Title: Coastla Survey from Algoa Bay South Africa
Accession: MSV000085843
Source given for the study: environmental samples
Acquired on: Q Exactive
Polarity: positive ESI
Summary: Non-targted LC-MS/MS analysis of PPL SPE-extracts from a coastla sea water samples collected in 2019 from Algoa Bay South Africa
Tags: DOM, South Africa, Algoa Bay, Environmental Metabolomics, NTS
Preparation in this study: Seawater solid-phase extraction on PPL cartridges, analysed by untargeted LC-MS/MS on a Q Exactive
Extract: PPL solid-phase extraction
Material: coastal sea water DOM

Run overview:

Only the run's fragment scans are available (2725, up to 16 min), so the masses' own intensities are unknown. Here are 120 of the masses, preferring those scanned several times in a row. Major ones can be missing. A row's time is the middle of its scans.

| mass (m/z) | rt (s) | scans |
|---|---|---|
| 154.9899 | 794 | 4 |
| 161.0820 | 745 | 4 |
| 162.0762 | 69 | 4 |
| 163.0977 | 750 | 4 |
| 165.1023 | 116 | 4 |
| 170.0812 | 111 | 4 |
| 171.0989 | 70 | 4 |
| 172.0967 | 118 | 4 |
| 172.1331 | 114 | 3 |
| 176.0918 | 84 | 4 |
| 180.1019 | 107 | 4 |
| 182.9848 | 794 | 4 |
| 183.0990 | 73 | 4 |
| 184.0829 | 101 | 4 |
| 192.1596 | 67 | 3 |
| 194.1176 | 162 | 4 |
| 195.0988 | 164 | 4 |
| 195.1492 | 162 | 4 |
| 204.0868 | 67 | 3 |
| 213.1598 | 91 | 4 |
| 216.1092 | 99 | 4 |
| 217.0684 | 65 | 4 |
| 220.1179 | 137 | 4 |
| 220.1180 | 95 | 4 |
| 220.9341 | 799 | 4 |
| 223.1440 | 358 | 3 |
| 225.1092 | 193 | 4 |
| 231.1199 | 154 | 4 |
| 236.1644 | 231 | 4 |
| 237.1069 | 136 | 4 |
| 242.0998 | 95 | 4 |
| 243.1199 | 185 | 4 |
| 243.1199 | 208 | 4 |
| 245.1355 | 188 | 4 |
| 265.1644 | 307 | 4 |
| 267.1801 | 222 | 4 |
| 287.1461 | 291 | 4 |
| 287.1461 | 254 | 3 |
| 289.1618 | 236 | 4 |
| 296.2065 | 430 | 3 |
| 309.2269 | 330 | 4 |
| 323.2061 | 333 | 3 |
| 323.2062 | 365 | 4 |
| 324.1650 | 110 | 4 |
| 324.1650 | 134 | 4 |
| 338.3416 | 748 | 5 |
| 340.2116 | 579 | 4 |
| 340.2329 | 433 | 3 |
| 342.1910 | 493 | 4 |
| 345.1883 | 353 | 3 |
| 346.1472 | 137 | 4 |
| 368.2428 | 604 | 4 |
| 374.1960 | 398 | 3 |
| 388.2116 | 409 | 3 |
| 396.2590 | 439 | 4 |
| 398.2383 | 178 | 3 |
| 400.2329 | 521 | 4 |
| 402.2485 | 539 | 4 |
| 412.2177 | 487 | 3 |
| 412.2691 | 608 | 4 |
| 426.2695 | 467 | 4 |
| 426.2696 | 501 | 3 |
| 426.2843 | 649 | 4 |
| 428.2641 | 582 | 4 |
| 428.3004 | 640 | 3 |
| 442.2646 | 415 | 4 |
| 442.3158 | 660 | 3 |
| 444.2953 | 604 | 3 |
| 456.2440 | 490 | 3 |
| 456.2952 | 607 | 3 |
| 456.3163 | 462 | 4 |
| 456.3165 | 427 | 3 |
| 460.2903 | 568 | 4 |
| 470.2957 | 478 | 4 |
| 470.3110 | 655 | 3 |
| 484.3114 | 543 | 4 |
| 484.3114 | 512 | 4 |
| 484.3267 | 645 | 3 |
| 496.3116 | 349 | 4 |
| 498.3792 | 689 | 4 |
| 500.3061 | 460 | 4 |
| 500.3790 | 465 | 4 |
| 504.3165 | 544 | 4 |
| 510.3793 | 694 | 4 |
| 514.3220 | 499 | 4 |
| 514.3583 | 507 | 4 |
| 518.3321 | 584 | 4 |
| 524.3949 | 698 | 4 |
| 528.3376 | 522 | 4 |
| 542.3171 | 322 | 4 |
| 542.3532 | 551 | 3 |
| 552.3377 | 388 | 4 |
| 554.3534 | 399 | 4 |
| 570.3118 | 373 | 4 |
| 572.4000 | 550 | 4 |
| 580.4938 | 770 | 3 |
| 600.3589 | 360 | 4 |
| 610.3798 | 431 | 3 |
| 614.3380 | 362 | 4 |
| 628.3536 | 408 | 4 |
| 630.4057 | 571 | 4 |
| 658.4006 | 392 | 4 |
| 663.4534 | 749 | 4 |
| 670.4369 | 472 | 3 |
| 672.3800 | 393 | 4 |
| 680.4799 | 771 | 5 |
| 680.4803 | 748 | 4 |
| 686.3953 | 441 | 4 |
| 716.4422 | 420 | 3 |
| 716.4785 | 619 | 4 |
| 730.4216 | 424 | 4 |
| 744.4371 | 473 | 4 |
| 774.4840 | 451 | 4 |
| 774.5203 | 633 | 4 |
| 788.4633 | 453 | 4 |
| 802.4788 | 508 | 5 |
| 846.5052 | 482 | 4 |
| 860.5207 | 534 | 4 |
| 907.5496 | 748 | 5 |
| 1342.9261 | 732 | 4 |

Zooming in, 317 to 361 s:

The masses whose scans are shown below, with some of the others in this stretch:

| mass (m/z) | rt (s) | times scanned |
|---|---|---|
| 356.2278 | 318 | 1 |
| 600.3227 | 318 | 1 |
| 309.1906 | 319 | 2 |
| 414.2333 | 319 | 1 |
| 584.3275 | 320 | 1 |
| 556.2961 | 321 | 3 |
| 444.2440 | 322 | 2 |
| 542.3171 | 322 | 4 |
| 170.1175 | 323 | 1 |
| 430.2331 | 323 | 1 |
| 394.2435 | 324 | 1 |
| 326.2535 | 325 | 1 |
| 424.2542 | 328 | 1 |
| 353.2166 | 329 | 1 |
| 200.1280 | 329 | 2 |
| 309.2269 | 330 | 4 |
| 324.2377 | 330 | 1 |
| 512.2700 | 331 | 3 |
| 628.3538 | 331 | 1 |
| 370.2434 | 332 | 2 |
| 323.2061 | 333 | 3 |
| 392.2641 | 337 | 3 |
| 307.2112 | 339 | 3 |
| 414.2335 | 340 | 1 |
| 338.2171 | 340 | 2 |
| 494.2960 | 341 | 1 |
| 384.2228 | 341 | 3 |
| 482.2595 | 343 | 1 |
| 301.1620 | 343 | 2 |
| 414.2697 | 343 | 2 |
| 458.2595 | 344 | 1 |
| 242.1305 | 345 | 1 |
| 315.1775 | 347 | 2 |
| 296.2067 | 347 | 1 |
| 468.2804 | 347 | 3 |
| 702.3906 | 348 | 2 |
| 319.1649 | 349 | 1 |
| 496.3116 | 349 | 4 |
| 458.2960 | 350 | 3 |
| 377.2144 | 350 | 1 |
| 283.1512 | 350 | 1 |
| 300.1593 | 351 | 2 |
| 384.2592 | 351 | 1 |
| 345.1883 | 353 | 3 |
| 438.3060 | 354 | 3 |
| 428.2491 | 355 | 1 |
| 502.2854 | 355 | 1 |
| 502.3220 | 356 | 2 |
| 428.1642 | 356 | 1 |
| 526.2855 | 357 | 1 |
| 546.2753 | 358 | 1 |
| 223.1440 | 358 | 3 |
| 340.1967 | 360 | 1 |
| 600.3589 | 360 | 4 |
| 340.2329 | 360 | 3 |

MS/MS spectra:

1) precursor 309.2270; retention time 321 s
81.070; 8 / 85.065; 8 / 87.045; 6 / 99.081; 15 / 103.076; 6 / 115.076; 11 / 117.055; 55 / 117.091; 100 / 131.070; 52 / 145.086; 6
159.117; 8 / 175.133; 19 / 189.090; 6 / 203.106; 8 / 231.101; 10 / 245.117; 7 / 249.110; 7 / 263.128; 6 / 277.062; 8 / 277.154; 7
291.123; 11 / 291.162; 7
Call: C15H33O6+; most likely C15H32O6 as [M+H]+. No structure assigned.
Ranked candidates for C15H32O6 [M+H]+: PPG (5), CC(O)COC(C)COC(C)COC(C)COC(C)CO, p=0.13; CC(O)COC(C)COCC(C)OCC(C)OCC(C)O, p=0.03; other, p=0.84
Fragment ions: 81.070 C6H9+; 85.065 C5H9O+; 87.045 C4H7O2+; 99.081 C6H11O+; 103.076 C5H11O2+; 115.076 C6H11O2+; 117.055 C5H9O3+; 117.091 C6H13O2+; 131.070 C6H11O3+; 145.086 C7H13O3+; 159.117 C12H15+; 175.133 C9H19O3+

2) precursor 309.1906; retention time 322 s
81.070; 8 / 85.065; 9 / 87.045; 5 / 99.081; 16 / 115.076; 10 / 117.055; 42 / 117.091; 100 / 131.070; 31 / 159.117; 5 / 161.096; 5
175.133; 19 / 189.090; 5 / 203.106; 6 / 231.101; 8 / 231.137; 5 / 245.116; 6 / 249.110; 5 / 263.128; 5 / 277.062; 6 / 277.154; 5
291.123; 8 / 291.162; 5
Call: C14H29O7+; most likely C14H28O7 as [M+H]+. No structure assigned.
Fragment ions: 81.070 C6H9+; 85.065 C5H9O+; 87.045 C4H7O2+; 99.081 C6H11O+; 115.076 C6H11O2+; 117.055 C5H9O3+; 117.091 C6H13O2+; 131.070 C6H11O3+; 159.117 C12H15+; 161.096 C11H13O+; 175.133 C9H19O3+

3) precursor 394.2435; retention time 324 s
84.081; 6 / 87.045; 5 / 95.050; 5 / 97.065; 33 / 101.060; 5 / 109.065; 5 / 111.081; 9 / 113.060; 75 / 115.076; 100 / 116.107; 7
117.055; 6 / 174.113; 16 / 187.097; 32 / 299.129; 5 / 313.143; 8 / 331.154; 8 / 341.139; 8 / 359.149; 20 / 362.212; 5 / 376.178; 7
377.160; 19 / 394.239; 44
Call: Ranked ion formulas (unconfirmed): C18H36NO8+ 0.69. If C18H36NO8+: fragment formulas: 187.097 C9H15O4+, 174.113 C8H16NO3+, 117.055 C5H9O3+, 115.076 C6H11O2+, 113.060 C6H9O2+, 111.081 C7H11O+, 109.065 C7H9O+, 101.060 C5H9O2+, 97.065 C6H9O+, 95.050 C6H7O+, 87.045 C4H7O2+.

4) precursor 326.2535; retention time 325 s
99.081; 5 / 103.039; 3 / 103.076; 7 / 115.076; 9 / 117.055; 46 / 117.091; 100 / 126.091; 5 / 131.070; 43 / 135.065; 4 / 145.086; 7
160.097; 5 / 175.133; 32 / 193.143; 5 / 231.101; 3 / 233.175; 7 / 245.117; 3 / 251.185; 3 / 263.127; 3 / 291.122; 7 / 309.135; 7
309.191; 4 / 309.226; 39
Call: Comes out with scan 1, and together they fit one molecule, C15H32O6, as [M+H]+ there and [M+NH4]+ here. [M+NH4]+ of C15H32O6; a weak lead is PPG (5), CC(O)COC(C)COC(C)COC(C)COC(C)CO or something close to it. Likely class: Organooxygen compounds.
Ranked candidates for C15H32O6 [M+NH4]+: PPG (5), CC(O)COC(C)COC(C)COC(C)COC(C)CO, p=0.30; OCCCOCCCOCCCOCCCOCCCO, p=0.22; CC(O)COCC(C)OCC(C)OCC(C)OCC(C)O (in silico), p=0.06; CC(O)COC(C)COCC(C)OCC(C)OCC(C)O, p=0.04; CC(O)COCC(C)OC(C)COCC(C)OC(C)CO, p=0.03; other, p=0.35
Fragment ions: 99.081 C6H11O+; 103.076 C5H11O2+; 115.076 C6H11O2+; 117.055 C5H9O3+; 117.091 C6H13O2+; 131.070 C6H11O3+; 145.086 C7H13O3+; 160.097 C7H14NO3+; 175.133 C9H19O3+; 193.143 C9H21O4+; 233.175 C12H25O4+

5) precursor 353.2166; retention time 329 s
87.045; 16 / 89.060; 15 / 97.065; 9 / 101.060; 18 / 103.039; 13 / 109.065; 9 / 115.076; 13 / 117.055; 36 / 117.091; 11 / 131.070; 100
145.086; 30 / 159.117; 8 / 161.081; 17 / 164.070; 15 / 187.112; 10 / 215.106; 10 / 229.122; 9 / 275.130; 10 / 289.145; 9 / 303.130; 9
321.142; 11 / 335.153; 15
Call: Tentative composition C16H33O8+.
Fragment ions: 87.045 C4H7O2+; 89.060 C4H9O2+; 97.065 C6H9O+; 101.060 C5H9O2+; 103.039 C4H7O3+; 109.065 C7H9O+; 115.076 C6H11O2+; 117.055 C5H9O3+; 117.091 C6H13O2+; 131.070 C6H11O3+; 145.086 C7H13O3+; 159.117 C12H15+; 161.081 C7H13O4+; 187.112 C13H15O+

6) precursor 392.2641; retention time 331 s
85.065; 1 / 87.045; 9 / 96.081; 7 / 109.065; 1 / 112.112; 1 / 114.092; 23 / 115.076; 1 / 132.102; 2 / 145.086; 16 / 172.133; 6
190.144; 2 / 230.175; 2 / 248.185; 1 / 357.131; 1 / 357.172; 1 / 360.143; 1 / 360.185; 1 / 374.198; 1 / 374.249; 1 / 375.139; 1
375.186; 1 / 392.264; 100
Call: Low-mass fragments fit 172.133 C9H18NO2+, 145.086 C7H13O3+, 132.102 C6H14NO2+, 114.092 C6H12NO+, 96.081 C6H10N+, 85.065 C5H9O+.

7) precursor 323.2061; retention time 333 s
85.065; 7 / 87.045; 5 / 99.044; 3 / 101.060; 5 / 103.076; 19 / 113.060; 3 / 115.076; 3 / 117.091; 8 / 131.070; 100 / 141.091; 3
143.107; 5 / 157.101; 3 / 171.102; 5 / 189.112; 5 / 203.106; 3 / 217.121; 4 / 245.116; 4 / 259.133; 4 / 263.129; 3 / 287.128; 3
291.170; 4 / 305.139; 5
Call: C15H31O7+; most likely C15H30O7 as [M+H]+. No structure assigned.
Fragment ions: 85.065 C5H9O+; 87.045 C4H7O2+; 101.060 C5H9O2+; 103.076 C5H11O2+; 117.091 C6H13O2+; 131.070 C6H11O3+; 143.107 C8H15O2+; 171.102 C9H15O3+; 189.112 C9H17O4+

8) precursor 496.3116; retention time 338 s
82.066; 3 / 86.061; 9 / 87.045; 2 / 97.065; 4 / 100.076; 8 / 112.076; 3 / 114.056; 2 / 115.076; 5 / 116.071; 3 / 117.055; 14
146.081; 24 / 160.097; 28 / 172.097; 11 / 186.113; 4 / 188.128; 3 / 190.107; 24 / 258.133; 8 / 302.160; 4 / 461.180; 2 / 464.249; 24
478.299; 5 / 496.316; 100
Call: Low-mass fragments fit 172.097 C8H14NO3+, 160.097 C7H14NO3+, 146.081 C6H12NO3+, 117.055 C5H9O3+, 116.071 C5H10NO2+, 115.076 C6H11O2+, 112.076 C6H10NO+, 100.076 C5H10NO+, 97.065 C6H9O+.

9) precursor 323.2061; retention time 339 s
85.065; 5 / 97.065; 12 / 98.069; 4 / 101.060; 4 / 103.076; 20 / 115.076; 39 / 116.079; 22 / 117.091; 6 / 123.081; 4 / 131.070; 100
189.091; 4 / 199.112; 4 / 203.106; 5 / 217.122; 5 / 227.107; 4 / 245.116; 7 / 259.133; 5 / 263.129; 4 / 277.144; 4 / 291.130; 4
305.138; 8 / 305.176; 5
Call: C15H31O7+; most likely C15H30O7 as [M+H]+. No structure assigned.
Fragment ions: 85.065 C5H9O+; 97.065 C6H9O+; 101.060 C5H9O2+; 103.076 C5H11O2+; 115.076 C6H11O2+; 117.091 C6H13O2+; 131.070 C6H11O3+

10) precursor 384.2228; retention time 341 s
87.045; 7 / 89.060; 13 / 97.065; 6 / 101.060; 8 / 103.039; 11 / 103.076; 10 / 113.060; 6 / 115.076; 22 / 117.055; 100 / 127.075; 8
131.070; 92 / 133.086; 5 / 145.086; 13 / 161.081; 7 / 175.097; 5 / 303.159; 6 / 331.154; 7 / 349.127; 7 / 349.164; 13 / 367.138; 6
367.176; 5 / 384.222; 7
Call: C16H34NO9+; most likely C16H30O9 as [M+NH4]+. No structure assigned.
Ranked candidates for C16H30O9 [M+NH4]+: CCOC(=O)COCCOCCOCCOCCOCC(=O)OCC, p=0.09; COC(=O)CCOCCOCCOCCOCCOCCC(=O)OC, p=0.04; other, p=0.87
Fragment ions: 87.045 C4H7O2+; 89.060 C4H9O2+; 97.065 C6H9O+; 101.060 C5H9O2+; 103.039 C4H7O3+; 103.076 C5H11O2+; 113.060 C6H9O2+; 115.076 C6H11O2+; 117.055 C5H9O3+; 127.075 C7H11O2+; 131.070 C6H11O3+; 133.086 C6H13O3+; 145.086 C7H13O3+; 161.081 C7H13O4+; 175.097 C8H15O4+; 384.222 C16H34NO9+ (precursor)

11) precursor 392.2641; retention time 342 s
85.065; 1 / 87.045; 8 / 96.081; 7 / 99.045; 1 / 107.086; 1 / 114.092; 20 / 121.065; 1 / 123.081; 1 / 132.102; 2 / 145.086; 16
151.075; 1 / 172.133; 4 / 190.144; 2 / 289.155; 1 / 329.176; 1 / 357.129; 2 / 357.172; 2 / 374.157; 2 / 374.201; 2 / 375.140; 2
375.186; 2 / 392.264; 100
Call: Tentative composition C19H38NO7+. The call may need more than this one scan.
Fragment ions: 85.065 C5H9O+; 87.045 C4H7O2+; 99.045 C5H7O2+; 107.086 C8H11+; 121.065 C8H9O+; 123.081 C8H11O+; 145.086 C7H13O3+; 151.075 C9H11O2+; 172.133 C9H18NO2+; 190.144 C9H20NO3+; 392.264 C19H38NO7+ (precursor)

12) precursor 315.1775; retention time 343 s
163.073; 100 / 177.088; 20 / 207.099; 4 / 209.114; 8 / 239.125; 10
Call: Tentative composition C12H23N6O4+. This ion alone may not settle the call.
Fragment ions: 163.073 C6H7N6+; 209.114 C8H13N6O+; 239.125 C9H15N6O2+ (C3H8O2 lost)

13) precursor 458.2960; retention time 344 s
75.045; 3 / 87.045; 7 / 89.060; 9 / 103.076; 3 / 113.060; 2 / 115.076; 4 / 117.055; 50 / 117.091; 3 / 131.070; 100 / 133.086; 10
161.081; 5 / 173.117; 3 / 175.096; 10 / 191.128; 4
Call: C20H44NO10+; most likely C20H40O10 as [M+NH4]+. No structure assigned.
Fragment ions: 87.045 C4H7O2+; 89.060 C4H9O2+; 117.055 C5H9O3+; 131.070 C6H11O3+; 133.086 C6H13O3+; 161.081 C7H13O4+; 175.096 C8H15O4+

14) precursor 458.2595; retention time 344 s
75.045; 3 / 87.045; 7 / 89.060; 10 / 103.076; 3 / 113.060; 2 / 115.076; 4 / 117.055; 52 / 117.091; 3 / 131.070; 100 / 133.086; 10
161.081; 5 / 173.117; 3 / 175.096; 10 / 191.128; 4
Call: C19H40NO11+; most likely C19H36O11 as [M+NH4]+. No structure assigned. Likely class: Carboxylic acids and derivatives.
Ranked candidates: NOCCOCCOCCOCCOCCOCCOCCOCCOCCC(=O)O as [M+H]+, p=0.11; COC(=O)CCOCCOCCOCCOCCOCCOCCOCC(=O)OC as [M+NH4]+, p=0.04; other, p=0.85
Fragment ions: 87.045 C4H7O2+; 89.060 C4H9O2+; 117.055 C5H9O3+; 131.070 C6H11O3+; 133.086 C6H13O3+; 161.081 C7H13O4+; 175.096 C8H15O4+

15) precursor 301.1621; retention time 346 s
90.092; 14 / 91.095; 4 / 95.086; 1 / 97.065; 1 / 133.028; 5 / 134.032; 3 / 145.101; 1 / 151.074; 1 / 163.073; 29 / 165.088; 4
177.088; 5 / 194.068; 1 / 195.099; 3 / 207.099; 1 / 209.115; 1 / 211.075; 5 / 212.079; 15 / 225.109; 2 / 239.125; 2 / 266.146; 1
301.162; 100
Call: C11H21N6O4+; most likely C11H20N6O4 as [M+H]+. No structure assigned. This scan alone may not settle the call.
Ranked candidates: COCNc1nc(N(CO)COC)nc(N(CO)COC)n1 as [M+H-H2O]+, p=0.15; COCNc1nc(NC(C)=O)nc(N(COC)COC)n1 as [M+H]+, p=0.06; COCN(CO)c1nc(NCO)nc(N(COC)COC)n1 as [M+H-H2O]+, p=0.05; COCNc1nc(N(C)COC)nc(N(C=O)COC)n1 as [M+H]+, p=0.03; other, p=0.71
Fragment ions: 90.092 C4H12NO+; 163.073 C6H7N6+; 165.088 C6H9N6+; 195.099 C7H11N6O+; 207.099 C8H11N6O+; 212.079 C7H10N5O3+ (C4H11NO lost); 225.109 C8H13N6O2+ (C3H8O2 lost); 239.125 C9H15N6O2+ (C2H6O2 lost); 301.162 C11H21N6O4+ (precursor)

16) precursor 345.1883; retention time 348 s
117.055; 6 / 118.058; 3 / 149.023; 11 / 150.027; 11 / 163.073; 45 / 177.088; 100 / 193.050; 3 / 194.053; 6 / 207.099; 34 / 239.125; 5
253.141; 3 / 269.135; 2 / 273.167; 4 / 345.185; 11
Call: C15H30NaO7+; most likely C15H30O7 as [M+Na]+. No structure assigned. This ion alone may not settle the call.
Fragment ions: 117.055 C5H9O3+; 239.125 C11H20NaO4+; 273.167 C12H26NaO5+ (C3H4O2 lost); 345.185 C15H30NaO7+ (precursor)

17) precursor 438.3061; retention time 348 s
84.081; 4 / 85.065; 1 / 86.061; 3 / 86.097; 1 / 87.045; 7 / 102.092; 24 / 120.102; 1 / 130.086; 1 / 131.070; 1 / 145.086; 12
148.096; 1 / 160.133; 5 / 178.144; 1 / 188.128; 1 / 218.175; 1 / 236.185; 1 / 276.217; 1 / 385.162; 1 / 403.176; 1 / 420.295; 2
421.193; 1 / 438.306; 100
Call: Tentative composition C21H44NO8+. This ion alone may not settle the call.
Fragment ions: 84.081 C5H10N+; 85.065 C5H9O+; 86.061 C4H8NO+; 86.097 C5H12N+; 87.045 C4H7O2+; 102.092 C5H12NO+; 130.086 C6H12NO2+; 145.086 C7H13O3+; 160.133 C8H18NO2+; 178.144 C8H20NO3+; 218.175 C11H24NO3+; 420.295 C21H42NO7+ (H2O lost); 438.306 C21H44NO8+ (precursor)

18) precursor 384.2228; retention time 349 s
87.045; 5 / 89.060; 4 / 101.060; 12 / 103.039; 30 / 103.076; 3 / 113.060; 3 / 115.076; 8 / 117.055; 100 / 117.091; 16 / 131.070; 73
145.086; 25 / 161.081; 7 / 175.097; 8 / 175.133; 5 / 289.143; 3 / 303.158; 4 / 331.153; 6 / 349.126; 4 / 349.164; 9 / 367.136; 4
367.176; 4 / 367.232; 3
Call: C16H34NO9+; most likely C16H30O9 as [M+NH4]+. No structure assigned.
Ranked candidates for C16H30O9 [M+NH4]+: CCOC(=O)COCCOCCOCCOCCOCC(=O)OCC, p=0.09; COC(=O)CCOCCOCCOCCOCCOCCC(=O)OC, p=0.04; other, p=0.87
Fragment ions: 87.045 C4H7O2+; 89.060 C4H9O2+; 101.060 C5H9O2+; 103.039 C4H7O3+; 115.076 C6H11O2+; 117.055 C5H9O3+; 117.091 C6H13O2+; 131.070 C6H11O3+; 145.086 C7H13O3+; 161.081 C7H13O4+; 175.097 C8H15O4+; 175.133 C9H19O3+

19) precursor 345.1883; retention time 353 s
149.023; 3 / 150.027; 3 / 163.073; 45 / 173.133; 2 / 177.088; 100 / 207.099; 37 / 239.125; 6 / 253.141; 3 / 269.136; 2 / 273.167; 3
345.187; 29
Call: C15H30NaO7+; most likely C15H30O7 as [M+Na]+. No structure assigned. This ion alone may not settle the call.
Fragment ions: 239.125 C11H20NaO4+; 345.187 C15H30NaO7+ (precursor)

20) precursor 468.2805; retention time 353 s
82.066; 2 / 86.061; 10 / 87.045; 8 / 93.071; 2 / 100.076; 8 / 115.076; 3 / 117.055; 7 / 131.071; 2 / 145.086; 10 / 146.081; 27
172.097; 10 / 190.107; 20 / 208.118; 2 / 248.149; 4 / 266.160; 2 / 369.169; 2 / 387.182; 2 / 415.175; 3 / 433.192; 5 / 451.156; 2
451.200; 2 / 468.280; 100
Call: Ranked ion formulas (unconfirmed): C21H42NO10+ 0.53. If C21H42NO10+: fragment formulas: 266.160 C11H24NO6+, 248.149 C11H22NO5+, 208.118 C8H18NO5+, 190.107 C8H16NO4+, 172.097 C8H14NO3+, 145.086 C7H13O3+, 131.071 C6H11O3+, 117.055 C5H9O3+, 115.076 C6H11O2+, 93.071 C7H9+, 87.045 C4H7O2+.

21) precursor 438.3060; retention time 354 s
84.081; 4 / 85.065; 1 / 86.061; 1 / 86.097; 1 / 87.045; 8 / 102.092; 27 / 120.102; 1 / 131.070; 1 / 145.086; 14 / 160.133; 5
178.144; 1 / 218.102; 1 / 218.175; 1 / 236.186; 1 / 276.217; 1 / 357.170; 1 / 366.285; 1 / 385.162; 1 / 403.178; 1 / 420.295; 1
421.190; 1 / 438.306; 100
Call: Tentative composition C21H44NO8+. This ion alone may not settle the call.
Fragment ions: 84.081 C5H10N+; 85.065 C5H9O+; 87.045 C4H7O2+; 102.092 C5H12NO+; 120.102 C5H14NO2+; 131.070 C6H11O3+; 145.086 C7H13O3+; 160.133 C8H18NO2+; 178.144 C8H20NO3+; 218.102 C9H16NO5+; 236.186 C11H26NO4+; 366.285 C18H40NO6+ (C3H4O2 lost); 438.306 C21H44NO8+ (precursor)

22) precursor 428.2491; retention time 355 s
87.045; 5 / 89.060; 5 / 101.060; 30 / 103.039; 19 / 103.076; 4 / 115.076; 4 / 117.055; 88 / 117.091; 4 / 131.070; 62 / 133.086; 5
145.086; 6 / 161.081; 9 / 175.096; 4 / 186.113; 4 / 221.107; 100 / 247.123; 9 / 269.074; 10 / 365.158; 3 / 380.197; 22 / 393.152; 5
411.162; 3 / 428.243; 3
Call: C18H38NO10+; most likely C18H34O10 as [M+NH4]+. No structure assigned. This scan alone may not settle the call.
Ranked candidates for C18H34O10 [M+NH4]+: CCOC(=O)COCCOCCOCCOCCOCCOCC(=O)OCC, p=0.17; COC(=O)CCOCCOCCOCCOCCOCCOCCC(=O)OC, p=0.06; O=CCOCCOCCOCCOCCOCCOCCOCCOCC=O, p=0.05; other, p=0.72
Fragment ions: 87.045 C4H7O2+; 89.060 C4H9O2+; 101.060 C5H9O2+; 103.039 C4H7O3+; 117.055 C5H9O3+; 131.070 C6H11O3+; 133.086 C6H13O3+; 145.086 C7H13O3+; 161.081 C7H13O4+; 186.113 C9H16NO3+

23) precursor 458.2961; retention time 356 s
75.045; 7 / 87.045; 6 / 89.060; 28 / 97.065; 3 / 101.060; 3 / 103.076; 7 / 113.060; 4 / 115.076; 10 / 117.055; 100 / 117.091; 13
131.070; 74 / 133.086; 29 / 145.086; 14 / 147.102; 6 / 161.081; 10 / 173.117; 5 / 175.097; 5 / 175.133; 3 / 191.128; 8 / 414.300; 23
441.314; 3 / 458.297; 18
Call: C20H44NO10+; most likely C20H40O10 as [M+NH4]+. No structure assigned.
Fragment ions: 75.045 C3H7O2+; 87.045 C4H7O2+; 89.060 C4H9O2+; 103.076 C5H11O2+; 113.060 C6H9O2+; 115.076 C6H11O2+; 117.055 C5H9O3+; 117.091 C6H13O2+; 131.070 C6H11O3+; 133.086 C6H13O3+; 145.086 C7H13O3+; 147.102 C7H15O3+; 161.081 C7H13O4+; 173.117 C9H17O3+; 175.097 C8H15O4+; 191.128 C9H19O4+; 458.297 C20H44NO10+ (precursor)

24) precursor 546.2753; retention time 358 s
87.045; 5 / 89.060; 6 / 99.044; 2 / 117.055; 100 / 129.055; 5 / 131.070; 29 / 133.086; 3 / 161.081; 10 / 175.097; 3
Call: Tentative composition C22H44NO14+.
Fragment ions: 87.045 C4H7O2+; 89.060 C4H9O2+; 117.055 C5H9O3+; 129.055 C6H9O3+; 131.070 C6H11O3+; 161.081 C7H13O4+

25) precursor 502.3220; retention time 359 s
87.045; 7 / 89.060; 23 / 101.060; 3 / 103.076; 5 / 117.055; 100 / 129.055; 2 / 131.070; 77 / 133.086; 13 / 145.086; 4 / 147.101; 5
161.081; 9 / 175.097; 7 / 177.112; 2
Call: C22H48NO11+; most likely C22H44O11 as [M+NH4]+. No structure assigned.
Ranked candidates for C22H44O11 [M+NH4]+: COC(=O)COCCOCCOCCOCCOCCOCCOCCOCCOC(C)C, p=0.23; CCOCCOCCOCCOCCOCCOCCOCCOCCOCCC(=O)OC, p=0.18; CCOC(=O)CCOCCOCCOCCOCCOCCOCCOCCOCCOC, p=0.09; other, p=0.50
Fragment ions: 87.045 C4H7O2+; 89.060 C4H9O2+; 103.076 C5H11O2+; 117.055 C5H9O3+; 131.070 C6H11O3+; 133.086 C6H13O3+; 147.101 C7H15O3+; 161.081 C7H13O4+; 175.097 C8H15O4+

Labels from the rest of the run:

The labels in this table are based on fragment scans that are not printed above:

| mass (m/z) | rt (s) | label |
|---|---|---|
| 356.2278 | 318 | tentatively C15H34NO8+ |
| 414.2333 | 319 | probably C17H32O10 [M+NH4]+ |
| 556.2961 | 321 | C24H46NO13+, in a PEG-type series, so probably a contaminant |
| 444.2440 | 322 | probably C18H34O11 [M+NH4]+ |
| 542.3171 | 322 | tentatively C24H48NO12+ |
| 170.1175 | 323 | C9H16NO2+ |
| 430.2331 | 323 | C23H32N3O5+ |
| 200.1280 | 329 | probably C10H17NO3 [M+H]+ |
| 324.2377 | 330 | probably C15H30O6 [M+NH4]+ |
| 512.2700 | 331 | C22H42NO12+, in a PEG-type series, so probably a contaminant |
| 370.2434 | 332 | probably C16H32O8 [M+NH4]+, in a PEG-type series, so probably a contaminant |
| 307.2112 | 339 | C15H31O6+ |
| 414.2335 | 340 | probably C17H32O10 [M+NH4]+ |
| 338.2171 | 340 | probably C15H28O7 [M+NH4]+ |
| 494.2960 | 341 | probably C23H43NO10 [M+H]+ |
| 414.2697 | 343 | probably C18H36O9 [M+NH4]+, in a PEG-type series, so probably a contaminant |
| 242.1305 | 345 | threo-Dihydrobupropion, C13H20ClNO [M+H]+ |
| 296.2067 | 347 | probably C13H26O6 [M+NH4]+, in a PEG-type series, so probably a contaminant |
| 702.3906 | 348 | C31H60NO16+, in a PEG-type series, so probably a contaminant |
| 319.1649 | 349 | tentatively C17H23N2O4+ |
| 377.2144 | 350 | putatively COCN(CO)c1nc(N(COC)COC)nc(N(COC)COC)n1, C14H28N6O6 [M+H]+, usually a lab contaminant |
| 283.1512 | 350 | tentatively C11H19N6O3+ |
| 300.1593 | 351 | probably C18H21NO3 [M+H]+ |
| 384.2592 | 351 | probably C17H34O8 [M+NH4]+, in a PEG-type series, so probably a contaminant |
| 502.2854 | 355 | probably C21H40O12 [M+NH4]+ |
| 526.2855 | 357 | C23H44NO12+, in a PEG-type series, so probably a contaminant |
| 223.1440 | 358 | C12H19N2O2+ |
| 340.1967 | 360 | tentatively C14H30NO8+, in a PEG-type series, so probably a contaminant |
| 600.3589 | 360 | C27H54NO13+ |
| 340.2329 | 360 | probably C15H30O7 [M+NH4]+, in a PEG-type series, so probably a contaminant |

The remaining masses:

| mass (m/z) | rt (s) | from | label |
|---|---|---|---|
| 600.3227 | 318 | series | probably an ethoxylated polymer, one of a series 44.026 Da apart in neutral mass |
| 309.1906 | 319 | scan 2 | probably C14H28O7 [M+H]+ |
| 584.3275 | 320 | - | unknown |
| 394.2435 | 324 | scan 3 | unknown |
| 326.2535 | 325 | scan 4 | tentatively PPG (5) or an isomer, C15H32O6 [M+NH4]+, usually a lab contaminant |
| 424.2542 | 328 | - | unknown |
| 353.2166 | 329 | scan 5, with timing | probably [M+H]+ of the molecule that gives 370.2434 (C16H32O8), in a PEG-type series, so probably a contaminant |
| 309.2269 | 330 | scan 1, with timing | probably [M+H]+ of the molecule that gives 326.2535 (tentatively PPG (5) or an isomer), usually a lab contaminant |
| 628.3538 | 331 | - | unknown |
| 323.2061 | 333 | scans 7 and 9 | probably C15H30O7 [M+H]+ |
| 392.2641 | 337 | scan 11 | tentatively C19H38NO7+ |
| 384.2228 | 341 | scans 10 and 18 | probably C16H30O9 [M+NH4]+, in a PEG-type series, so probably a contaminant |
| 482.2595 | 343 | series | probably an ethoxylated polymer, one of a series 44.026 Da apart in neutral mass |
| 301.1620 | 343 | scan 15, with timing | probably C11H20N6O4 [M+H]+, though it may just be [M+Na]+ of the molecule that gives 296.2067 (C13H26O6) |
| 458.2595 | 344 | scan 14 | probably C19H36O11 [M+NH4]+ |
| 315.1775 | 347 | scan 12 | tentatively C12H23N6O4+ |
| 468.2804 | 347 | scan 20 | unknown |
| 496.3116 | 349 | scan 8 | unknown |
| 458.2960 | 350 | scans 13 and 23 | probably C20H40O10 [M+NH4]+, in a PEG-type series, so probably a contaminant |
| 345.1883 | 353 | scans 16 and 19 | probably C15H30O7 [M+Na]+ |
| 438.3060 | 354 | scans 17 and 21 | tentatively C21H44NO8+ |
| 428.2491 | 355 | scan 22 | probably C18H34O10 [M+NH4]+, in a PEG-type series, so probably a contaminant |
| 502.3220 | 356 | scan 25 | probably C22H44O11 [M+NH4]+, in a PEG-type series, so probably a contaminant |
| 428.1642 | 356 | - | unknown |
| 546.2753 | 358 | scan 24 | tentatively C22H44NO14+ |

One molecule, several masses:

- At 325 s, 2 masses probably come from one molecule, tentatively PPG (5) or an isomer (C15H32O6), usually a lab contaminant: 326.2535 [M+NH4]+ and 309.2269 [M+H]+.
- At 332 s, 2 masses probably come from one molecule, C16H32O8, in a PEG-type series, so probably a contaminant: 370.2434 [M+NH4]+ and 353.2166 [M+H]+.